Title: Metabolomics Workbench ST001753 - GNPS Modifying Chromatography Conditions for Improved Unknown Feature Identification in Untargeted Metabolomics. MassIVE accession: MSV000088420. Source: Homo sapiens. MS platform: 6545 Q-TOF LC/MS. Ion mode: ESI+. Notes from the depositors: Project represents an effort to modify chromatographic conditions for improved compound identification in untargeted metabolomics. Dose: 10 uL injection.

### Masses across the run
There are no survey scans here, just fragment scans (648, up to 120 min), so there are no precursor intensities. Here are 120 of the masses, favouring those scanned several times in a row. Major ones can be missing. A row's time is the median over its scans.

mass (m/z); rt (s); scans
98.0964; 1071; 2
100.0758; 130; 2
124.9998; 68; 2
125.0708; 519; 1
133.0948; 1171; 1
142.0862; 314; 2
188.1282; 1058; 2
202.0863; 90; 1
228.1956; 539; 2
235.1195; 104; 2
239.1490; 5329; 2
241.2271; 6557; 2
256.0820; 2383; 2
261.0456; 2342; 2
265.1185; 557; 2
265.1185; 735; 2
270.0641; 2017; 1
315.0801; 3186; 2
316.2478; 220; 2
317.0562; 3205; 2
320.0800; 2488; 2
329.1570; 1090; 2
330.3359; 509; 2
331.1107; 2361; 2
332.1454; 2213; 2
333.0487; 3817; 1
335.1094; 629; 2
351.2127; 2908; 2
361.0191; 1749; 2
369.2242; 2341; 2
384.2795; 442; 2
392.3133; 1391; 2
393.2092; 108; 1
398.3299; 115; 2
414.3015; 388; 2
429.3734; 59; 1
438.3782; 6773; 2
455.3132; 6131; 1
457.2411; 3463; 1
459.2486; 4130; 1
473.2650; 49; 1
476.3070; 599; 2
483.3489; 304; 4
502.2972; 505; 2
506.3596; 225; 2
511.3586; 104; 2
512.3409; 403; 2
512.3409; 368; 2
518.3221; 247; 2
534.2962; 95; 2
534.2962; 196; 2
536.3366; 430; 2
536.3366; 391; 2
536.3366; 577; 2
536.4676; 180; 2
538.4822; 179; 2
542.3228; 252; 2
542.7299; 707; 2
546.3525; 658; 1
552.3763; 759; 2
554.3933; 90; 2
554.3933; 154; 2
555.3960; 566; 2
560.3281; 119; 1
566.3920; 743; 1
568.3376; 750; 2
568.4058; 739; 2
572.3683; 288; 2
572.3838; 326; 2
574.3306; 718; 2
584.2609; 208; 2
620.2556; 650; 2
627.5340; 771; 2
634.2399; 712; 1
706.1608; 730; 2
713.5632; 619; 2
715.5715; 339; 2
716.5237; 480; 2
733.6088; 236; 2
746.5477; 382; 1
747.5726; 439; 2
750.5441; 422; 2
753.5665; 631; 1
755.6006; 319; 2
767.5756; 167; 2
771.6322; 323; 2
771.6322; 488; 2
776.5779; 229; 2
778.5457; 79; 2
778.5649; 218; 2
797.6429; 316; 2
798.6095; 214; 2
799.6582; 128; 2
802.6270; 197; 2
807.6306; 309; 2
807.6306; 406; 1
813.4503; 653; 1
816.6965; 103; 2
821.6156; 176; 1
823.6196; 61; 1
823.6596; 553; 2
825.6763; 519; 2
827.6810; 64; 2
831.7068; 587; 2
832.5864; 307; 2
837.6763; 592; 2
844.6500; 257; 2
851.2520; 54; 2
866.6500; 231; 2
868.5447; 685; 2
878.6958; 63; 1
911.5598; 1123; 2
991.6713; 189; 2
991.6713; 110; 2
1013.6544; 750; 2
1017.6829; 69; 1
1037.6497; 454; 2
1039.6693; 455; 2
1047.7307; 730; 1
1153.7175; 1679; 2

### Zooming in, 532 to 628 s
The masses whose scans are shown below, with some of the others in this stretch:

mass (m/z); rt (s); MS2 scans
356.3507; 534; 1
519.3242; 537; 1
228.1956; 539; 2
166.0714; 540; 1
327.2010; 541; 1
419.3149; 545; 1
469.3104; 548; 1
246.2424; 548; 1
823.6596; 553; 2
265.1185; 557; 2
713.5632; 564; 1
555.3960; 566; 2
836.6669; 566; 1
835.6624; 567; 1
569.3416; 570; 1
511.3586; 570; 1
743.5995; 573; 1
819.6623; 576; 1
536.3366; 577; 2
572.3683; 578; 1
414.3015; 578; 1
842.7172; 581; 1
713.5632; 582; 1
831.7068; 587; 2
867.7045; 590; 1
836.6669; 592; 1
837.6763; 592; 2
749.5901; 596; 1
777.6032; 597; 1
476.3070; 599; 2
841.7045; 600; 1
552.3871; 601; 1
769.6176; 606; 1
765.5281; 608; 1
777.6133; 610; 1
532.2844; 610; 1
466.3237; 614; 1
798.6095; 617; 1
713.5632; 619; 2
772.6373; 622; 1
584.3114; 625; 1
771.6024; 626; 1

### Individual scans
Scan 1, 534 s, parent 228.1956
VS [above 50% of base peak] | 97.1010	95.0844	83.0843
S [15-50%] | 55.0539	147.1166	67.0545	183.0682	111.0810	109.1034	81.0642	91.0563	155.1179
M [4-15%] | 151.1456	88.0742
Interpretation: The ion is C13H26NO2+. Estimated probability 0.99.
Annotated peaks: m/z 147.1166 C11H15+; m/z 111.0810 C7H11O+ (loss of C6H15NO); m/z 97.1010 C7H13+ (loss of C6H13NO2); m/z 95.0844 C7H11+ (loss of C6H15NO2); m/z 83.0843 C6H11+ (loss of C7H15NO2); m/z 67.0545 C5H7+ (loss of C8H19NO2); m/z 55.0539 C4H7+ (loss of C9H19NO2)

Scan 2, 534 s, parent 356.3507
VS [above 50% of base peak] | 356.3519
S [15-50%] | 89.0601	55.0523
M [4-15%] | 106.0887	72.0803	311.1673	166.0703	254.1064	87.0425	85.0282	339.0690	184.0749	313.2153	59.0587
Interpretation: Small ions: 89.0601 C4H9O2+, 85.0282 C4H5O2+, 72.0803 C4H10N+. No confident formula. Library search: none.

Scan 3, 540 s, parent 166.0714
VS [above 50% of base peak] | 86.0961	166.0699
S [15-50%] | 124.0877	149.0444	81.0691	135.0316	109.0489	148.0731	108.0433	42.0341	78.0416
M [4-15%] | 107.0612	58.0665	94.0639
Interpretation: Losses from the precursor: NH3 to 149.0444. Small ions: 42.0341 C2H4N+. No confident formula. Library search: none.

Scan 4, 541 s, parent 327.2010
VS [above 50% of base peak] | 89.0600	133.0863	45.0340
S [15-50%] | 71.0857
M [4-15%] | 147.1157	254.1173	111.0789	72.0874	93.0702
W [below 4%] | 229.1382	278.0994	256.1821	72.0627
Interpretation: [M+H]+ of C14H30O8; probably heptaethylene glycol, OCCOCCOCCOCCOCCOCCOCCO or a near isomer. Estimated probability 0.81. Likely class: Organooxygen compounds.
Ranked candidates for C14H30O8 [M+H]+: heptaethylene glycol, OCCOCCOCCOCCOCCOCCOCCO 44%; something else 56%
Annotated peaks: m/z 147.1157 C11H15+; m/z 133.0863 C6H13O3+ (loss of C8H18O5); m/z 93.0702 C7H9+; m/z 89.0600 C4H9O2+; m/z 71.0857 C5H11+; m/z 45.0340 C2H5O+

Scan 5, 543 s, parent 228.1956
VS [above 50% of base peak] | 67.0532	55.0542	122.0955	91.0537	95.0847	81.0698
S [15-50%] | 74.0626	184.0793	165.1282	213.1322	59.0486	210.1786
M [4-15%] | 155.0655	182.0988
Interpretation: Likely formula C13H25NO2 ([M+H]+, ion C13H26NO2+). Estimated probability 0.86.
Annotated peaks: m/z 165.1282 C11H17O+; m/z 122.0955 C8H12N+; m/z 95.0847 C7H11+ (loss of C6H15NO2); m/z 91.0537 C7H7+; m/z 81.0698 C6H9+ (loss of C7H17NO2); m/z 67.0532 C5H7+ (loss of C8H19NO2); m/z 59.0486 C3H7O+ (loss of C10H19NO); m/z 55.0542 C4H7+ (loss of C9H19NO2)

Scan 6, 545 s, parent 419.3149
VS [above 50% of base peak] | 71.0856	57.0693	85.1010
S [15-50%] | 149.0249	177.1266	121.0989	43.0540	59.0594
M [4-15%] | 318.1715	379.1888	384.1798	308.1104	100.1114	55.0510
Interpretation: Tentative composition C26H43O4+. The call may need more than this one scan. Estimated probability 0.68.
Annotated peaks: m/z 177.1266 C12H17O+; m/z 85.1010 C6H13+; m/z 71.0856 C5H11+; m/z 57.0693 C4H9+; m/z 43.0540 C3H7+

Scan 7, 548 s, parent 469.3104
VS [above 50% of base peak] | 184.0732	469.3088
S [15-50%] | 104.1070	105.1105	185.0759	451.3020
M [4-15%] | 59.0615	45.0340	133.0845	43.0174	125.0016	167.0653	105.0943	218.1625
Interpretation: Small ions: 104.1070 C5H14NO+, 59.0615 C2H7N2+, 45.0340 C2H5O+, 43.0174 C2H3O+. No confident formula. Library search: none.

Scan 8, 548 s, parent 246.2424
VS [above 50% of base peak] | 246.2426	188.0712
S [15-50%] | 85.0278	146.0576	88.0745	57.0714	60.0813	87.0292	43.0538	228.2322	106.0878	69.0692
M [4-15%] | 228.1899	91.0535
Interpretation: Likely formula C14H31NO2 ([M+H]+, ion C14H32NO2+).

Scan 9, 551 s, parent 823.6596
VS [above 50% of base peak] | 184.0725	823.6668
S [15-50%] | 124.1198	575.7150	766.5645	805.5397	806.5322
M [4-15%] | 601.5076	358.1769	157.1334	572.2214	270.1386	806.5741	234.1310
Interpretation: Tentative composition C46H91N2NaO6P+. The selected precursor is its M+2 isotope peak.

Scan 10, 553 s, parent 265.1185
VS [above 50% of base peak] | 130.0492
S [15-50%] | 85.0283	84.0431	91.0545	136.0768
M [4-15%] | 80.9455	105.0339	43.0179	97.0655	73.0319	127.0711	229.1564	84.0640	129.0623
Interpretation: [M+H]+ of C13H16N2O4; probably Phenylacetylglutamine, NC(=O)CCC(NC(=O)Cc1ccccc1)C(=O)O or a near isomer. Estimated probability 0.90. Likely class: Carboxylic acids and derivatives.
Ranked candidates for C13H16N2O4 [M+H]+: Phenylacetylglutamine, NC(=O)CCC(NC(=O)Cc1ccccc1)C(=O)O 43%; something else 57%
Annotated peaks: m/z 130.0492 C5H8NO3+ (loss of C8H9NO); m/z 105.0339 C7H5O+ (loss of C6H12N2O3); m/z 97.0655 C6H9O+ (loss of C7H8N2O3); m/z 91.0545 C7H7+ (loss of C6H10N2O4); m/z 85.0283 C4H5O2+ (loss of C9H12N2O2); m/z 84.0431 C4H6NO+ (loss of C9H11NO3); m/z 43.0179 C2H3O+

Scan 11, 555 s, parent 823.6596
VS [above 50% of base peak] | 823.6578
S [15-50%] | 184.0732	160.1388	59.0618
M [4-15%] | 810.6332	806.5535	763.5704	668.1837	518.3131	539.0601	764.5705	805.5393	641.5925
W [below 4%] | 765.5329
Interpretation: Tentative composition C46H91N2NaO6P+. The selected precursor is its M+2 isotope peak.

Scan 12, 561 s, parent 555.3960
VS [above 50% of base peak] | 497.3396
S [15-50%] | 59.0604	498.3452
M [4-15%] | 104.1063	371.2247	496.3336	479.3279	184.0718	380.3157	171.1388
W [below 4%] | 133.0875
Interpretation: Small ions: 104.1063 C5H14NO+, 59.0604 C2H7N2+. No confident formula. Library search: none.

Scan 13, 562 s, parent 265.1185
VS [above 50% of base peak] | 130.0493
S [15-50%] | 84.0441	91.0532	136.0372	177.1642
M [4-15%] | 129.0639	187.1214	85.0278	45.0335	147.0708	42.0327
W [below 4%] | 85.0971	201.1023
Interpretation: [M+H]+ of C13H16N2O4: Phenylacetylglutamine, NC(=O)CCC(NC(=O)Cc1ccccc1)C(=O)O, or an isomer much like it. Estimated probability 0.93.
Ranked candidates for C13H16N2O4 [M+H]+: Phenylacetylglutamine, NC(=O)CCC(NC(=O)Cc1ccccc1)C(=O)O 43%; something else 57%
Annotated peaks: m/z 187.1214 C12H15N2+ (loss of CH2O4); m/z 130.0493 C5H8NO3+ (loss of C8H9NO); m/z 91.0532 C7H7+ (loss of C6H10N2O4); m/z 85.0278 C4H5O2+ (loss of C9H12N2O2); m/z 84.0441 C4H6NO+ (loss of C9H11NO3); m/z 45.0335 C2H5O+; m/z 42.0327 C2H4N+

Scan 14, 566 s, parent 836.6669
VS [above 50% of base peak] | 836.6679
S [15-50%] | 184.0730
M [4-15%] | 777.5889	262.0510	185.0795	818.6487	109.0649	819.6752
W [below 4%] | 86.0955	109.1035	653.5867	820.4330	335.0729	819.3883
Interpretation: Tentative composition C47H93N2NaO6P+. The selected precursor is its M+1 isotope peak. Estimated probability 0.83.

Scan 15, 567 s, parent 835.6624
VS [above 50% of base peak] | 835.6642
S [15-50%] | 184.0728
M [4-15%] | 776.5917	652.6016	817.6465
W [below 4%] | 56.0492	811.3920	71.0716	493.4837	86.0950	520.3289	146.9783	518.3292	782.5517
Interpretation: The ion is C47H93N2NaO6P+. Estimated probability 0.95. Likely class: Sphingolipids.
Annotated peaks: m/z 835.6642 C47H93N2NaO6P+ precursor; m/z 776.5917 C44H84NNaO6P+ (loss of C3H9N); m/z 56.0492 C3H6N+

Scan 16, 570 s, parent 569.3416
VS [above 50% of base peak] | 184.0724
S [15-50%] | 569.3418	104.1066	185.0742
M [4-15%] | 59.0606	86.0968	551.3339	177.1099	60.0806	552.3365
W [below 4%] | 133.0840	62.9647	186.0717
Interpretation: Small ions: 104.1066 C5H14NO+, 86.0968 C5H12N+, 60.0806 C3H10N+, 59.0606 C2H7N2+. No confident formula. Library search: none.

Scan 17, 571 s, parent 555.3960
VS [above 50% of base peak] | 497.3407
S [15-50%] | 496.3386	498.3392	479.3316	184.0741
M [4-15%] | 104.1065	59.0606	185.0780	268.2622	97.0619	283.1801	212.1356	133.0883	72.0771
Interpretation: Small ions: 104.1065 C5H14NO+, 59.0606 C2H7N2+. No confident formula. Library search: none.

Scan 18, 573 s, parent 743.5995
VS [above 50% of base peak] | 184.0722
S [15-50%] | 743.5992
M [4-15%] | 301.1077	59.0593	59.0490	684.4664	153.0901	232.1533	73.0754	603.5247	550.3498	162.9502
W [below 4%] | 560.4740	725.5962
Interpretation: Small ions: 73.0754 C3H9N2+, 59.0593 C2H7N2+, 59.0490 C3H7O+. No confident formula. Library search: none.

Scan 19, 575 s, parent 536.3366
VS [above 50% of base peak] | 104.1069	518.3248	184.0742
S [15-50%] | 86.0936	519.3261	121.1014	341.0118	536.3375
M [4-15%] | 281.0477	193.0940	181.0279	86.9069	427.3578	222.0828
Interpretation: Likely formula C26H50NO8P ([M+H]+, ion C26H51NO8P+). Estimated probability 0.82.
Annotated peaks: m/z 536.3375 C26H51NO8P+ precursor; m/z 518.3248 C26H49NO7P+ (loss of H2O); m/z 121.1014 C9H13+; m/z 104.1069 C5H14NO+

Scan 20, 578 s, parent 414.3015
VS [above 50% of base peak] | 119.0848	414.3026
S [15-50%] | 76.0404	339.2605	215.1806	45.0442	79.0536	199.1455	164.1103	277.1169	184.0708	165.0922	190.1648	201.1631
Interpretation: The ion is C26H40NO3+. Estimated probability 0.94.
Annotated peaks: m/z 414.3026 C26H40NO3+ precursor; m/z 215.1806 C16H23+ (loss of C10H17NO3); m/z 201.1631 C15H21+; m/z 119.0848 C9H11+; m/z 79.0536 C6H7+; m/z 76.0404 C2H6NO2+

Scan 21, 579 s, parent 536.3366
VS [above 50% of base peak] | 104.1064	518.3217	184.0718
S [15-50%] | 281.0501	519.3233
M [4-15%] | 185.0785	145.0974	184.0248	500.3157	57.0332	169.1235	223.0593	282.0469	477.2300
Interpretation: Likely formula C26H50NO8P ([M+H]+, ion C26H51NO8P+). Estimated probability 0.77. Likely class: Glycerophospholipids.
Annotated peaks: m/z 518.3217 C26H49NO7P+ (loss of H2O); m/z 500.3157 C26H47NO6P+ (loss of 2 H2O); m/z 223.0593 C11H11O5+; m/z 184.0248 C7H6NO5+; m/z 104.1064 C5H14NO+; m/z 57.0332 C3H5O+

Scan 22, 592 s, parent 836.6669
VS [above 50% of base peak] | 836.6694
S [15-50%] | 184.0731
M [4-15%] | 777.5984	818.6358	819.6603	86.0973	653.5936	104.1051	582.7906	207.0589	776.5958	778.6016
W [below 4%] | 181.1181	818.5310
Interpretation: Tentative composition C47H93N2NaO6P+. The selected precursor is its M+1 isotope peak. Estimated probability 0.55.

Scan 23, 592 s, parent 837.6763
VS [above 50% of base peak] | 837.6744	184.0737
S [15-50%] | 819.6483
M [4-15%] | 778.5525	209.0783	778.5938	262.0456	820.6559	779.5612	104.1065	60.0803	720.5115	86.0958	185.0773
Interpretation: Tentative composition C47H93N2NaO6P+. The selected precursor is its M+2 isotope peak. Estimated probability 0.51.

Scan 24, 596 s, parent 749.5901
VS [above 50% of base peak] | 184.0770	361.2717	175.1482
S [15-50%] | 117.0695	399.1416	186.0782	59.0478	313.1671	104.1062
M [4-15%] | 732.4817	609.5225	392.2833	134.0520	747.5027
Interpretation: Small ions: 117.0695 C9H9+, 104.1062 C5H14NO+. No confident formula. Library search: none.

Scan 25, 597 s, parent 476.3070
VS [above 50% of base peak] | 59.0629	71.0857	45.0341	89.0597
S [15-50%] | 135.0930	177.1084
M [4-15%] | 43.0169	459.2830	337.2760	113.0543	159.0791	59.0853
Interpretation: Small ions: 89.0597 C4H9O2+, 71.0857 C5H11+, 59.0853 C4H11+, 45.0341 C2H5O+, 43.0169 C2H3O+. No confident formula. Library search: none.

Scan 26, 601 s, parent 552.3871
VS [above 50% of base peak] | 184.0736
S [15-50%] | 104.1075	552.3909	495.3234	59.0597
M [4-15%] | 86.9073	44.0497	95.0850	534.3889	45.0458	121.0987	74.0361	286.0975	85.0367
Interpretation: Small ions: 104.1075 C5H14NO+, 95.0850 C7H11+, 59.0597 C2H7N2+, 44.0497 C2H6N+. No confident formula. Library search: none.

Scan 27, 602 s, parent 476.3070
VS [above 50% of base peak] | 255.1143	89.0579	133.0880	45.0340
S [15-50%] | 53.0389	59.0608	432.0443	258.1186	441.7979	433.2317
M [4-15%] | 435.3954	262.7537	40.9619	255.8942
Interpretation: Tentative composition C20H46NO11+.

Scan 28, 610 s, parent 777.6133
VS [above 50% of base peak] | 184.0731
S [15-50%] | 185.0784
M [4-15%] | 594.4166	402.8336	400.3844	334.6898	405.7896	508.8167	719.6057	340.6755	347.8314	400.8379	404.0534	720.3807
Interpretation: Likely the lipid PC 34:1 (C42H82NO8P, [M+NH4]+). Estimated probability 0.75.
Annotated peaks: m/z 719.6057 C40H84N2O6P+ (loss of C2H2O2); m/z 594.4166 C30H61NO8P+ (loss of C12H25N)

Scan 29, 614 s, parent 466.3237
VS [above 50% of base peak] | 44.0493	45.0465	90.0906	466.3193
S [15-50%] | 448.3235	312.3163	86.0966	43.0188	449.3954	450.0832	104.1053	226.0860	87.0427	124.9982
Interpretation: Small ions: 90.0906 C4H12NO+, 86.0966 C5H12N+, 44.0493 C2H6N+, 43.0188 C2H3O+. No confident formula. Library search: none.

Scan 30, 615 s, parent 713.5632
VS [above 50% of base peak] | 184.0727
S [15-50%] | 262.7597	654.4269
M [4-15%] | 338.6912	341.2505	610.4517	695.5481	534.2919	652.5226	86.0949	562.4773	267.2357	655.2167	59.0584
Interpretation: Tentative composition C40H78N2O6P+. Estimated probability 0.51.
Annotated peaks: m/z 695.5481 C40H76N2O5P+ (loss of H2O)

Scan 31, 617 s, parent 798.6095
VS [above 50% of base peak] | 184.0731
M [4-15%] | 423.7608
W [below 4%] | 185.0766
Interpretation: Tentatively the lipid SM 39:5;O3 (C44H81N2O7P, [M+NH4]+). Estimated probability 0.51.

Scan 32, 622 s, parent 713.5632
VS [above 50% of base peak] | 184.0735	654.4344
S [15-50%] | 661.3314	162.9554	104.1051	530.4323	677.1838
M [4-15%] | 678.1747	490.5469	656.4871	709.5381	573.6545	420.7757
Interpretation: Formula only (level 4): ion C40H78N2O6P+; adduct uncertain.
Annotated peaks: m/z 530.4323 C30H61NO4P+ (loss of C10H17NO2)

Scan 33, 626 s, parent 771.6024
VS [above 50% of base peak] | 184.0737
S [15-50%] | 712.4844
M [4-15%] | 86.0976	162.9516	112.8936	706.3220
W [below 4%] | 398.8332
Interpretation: Tentative composition C43H84N2O7P+. Estimated probability 0.79.

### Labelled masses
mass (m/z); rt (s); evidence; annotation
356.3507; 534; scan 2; not assigned
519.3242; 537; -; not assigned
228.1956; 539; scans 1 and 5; probably C13H25NO2 [M+H]+
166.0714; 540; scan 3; not assigned
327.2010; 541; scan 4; likely heptaethylene glycol or an isomer, C14H30O8 [M+H]+, usually a lab contaminant
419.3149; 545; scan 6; tentatively C26H43O4+
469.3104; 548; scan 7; not assigned
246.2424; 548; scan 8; probably C14H31NO2 [M+H]+
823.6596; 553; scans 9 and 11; perhaps an isotope peak of C46H91N2NaO6P+
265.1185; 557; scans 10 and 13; likely Phenylacetylglutamine or an isomer, C13H16N2O4 [M+H]+
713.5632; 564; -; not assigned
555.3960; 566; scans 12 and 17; not assigned
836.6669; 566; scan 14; perhaps an isotope peak of C47H93N2NaO6P+
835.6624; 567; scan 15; C47H93N2NaO6P+
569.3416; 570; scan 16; not assigned
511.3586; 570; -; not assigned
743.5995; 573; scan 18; not assigned
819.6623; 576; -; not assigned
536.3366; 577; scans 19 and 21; probably C26H50NO8P [M+H]+
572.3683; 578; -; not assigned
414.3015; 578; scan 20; C26H40NO3+
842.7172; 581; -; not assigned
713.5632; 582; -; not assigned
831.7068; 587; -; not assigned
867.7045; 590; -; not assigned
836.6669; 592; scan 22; perhaps an isotope peak of C47H93N2NaO6P+
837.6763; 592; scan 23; perhaps an isotope peak of C47H93N2NaO6P+
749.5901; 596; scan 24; not assigned
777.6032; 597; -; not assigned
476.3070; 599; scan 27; tentatively C20H46NO11+
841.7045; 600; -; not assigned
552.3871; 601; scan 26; not assigned
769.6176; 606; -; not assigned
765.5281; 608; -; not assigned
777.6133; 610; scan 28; likely PC 34:1, C42H82NO8P [M+NH4]+
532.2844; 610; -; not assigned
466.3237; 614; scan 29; not assigned
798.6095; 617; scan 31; tentatively SM 39:5;O3, C44H81N2O7P [M+NH4]+
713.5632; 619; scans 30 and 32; tentatively C40H78N2O6P+
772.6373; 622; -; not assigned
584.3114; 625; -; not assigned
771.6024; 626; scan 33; tentatively C43H84N2O7P+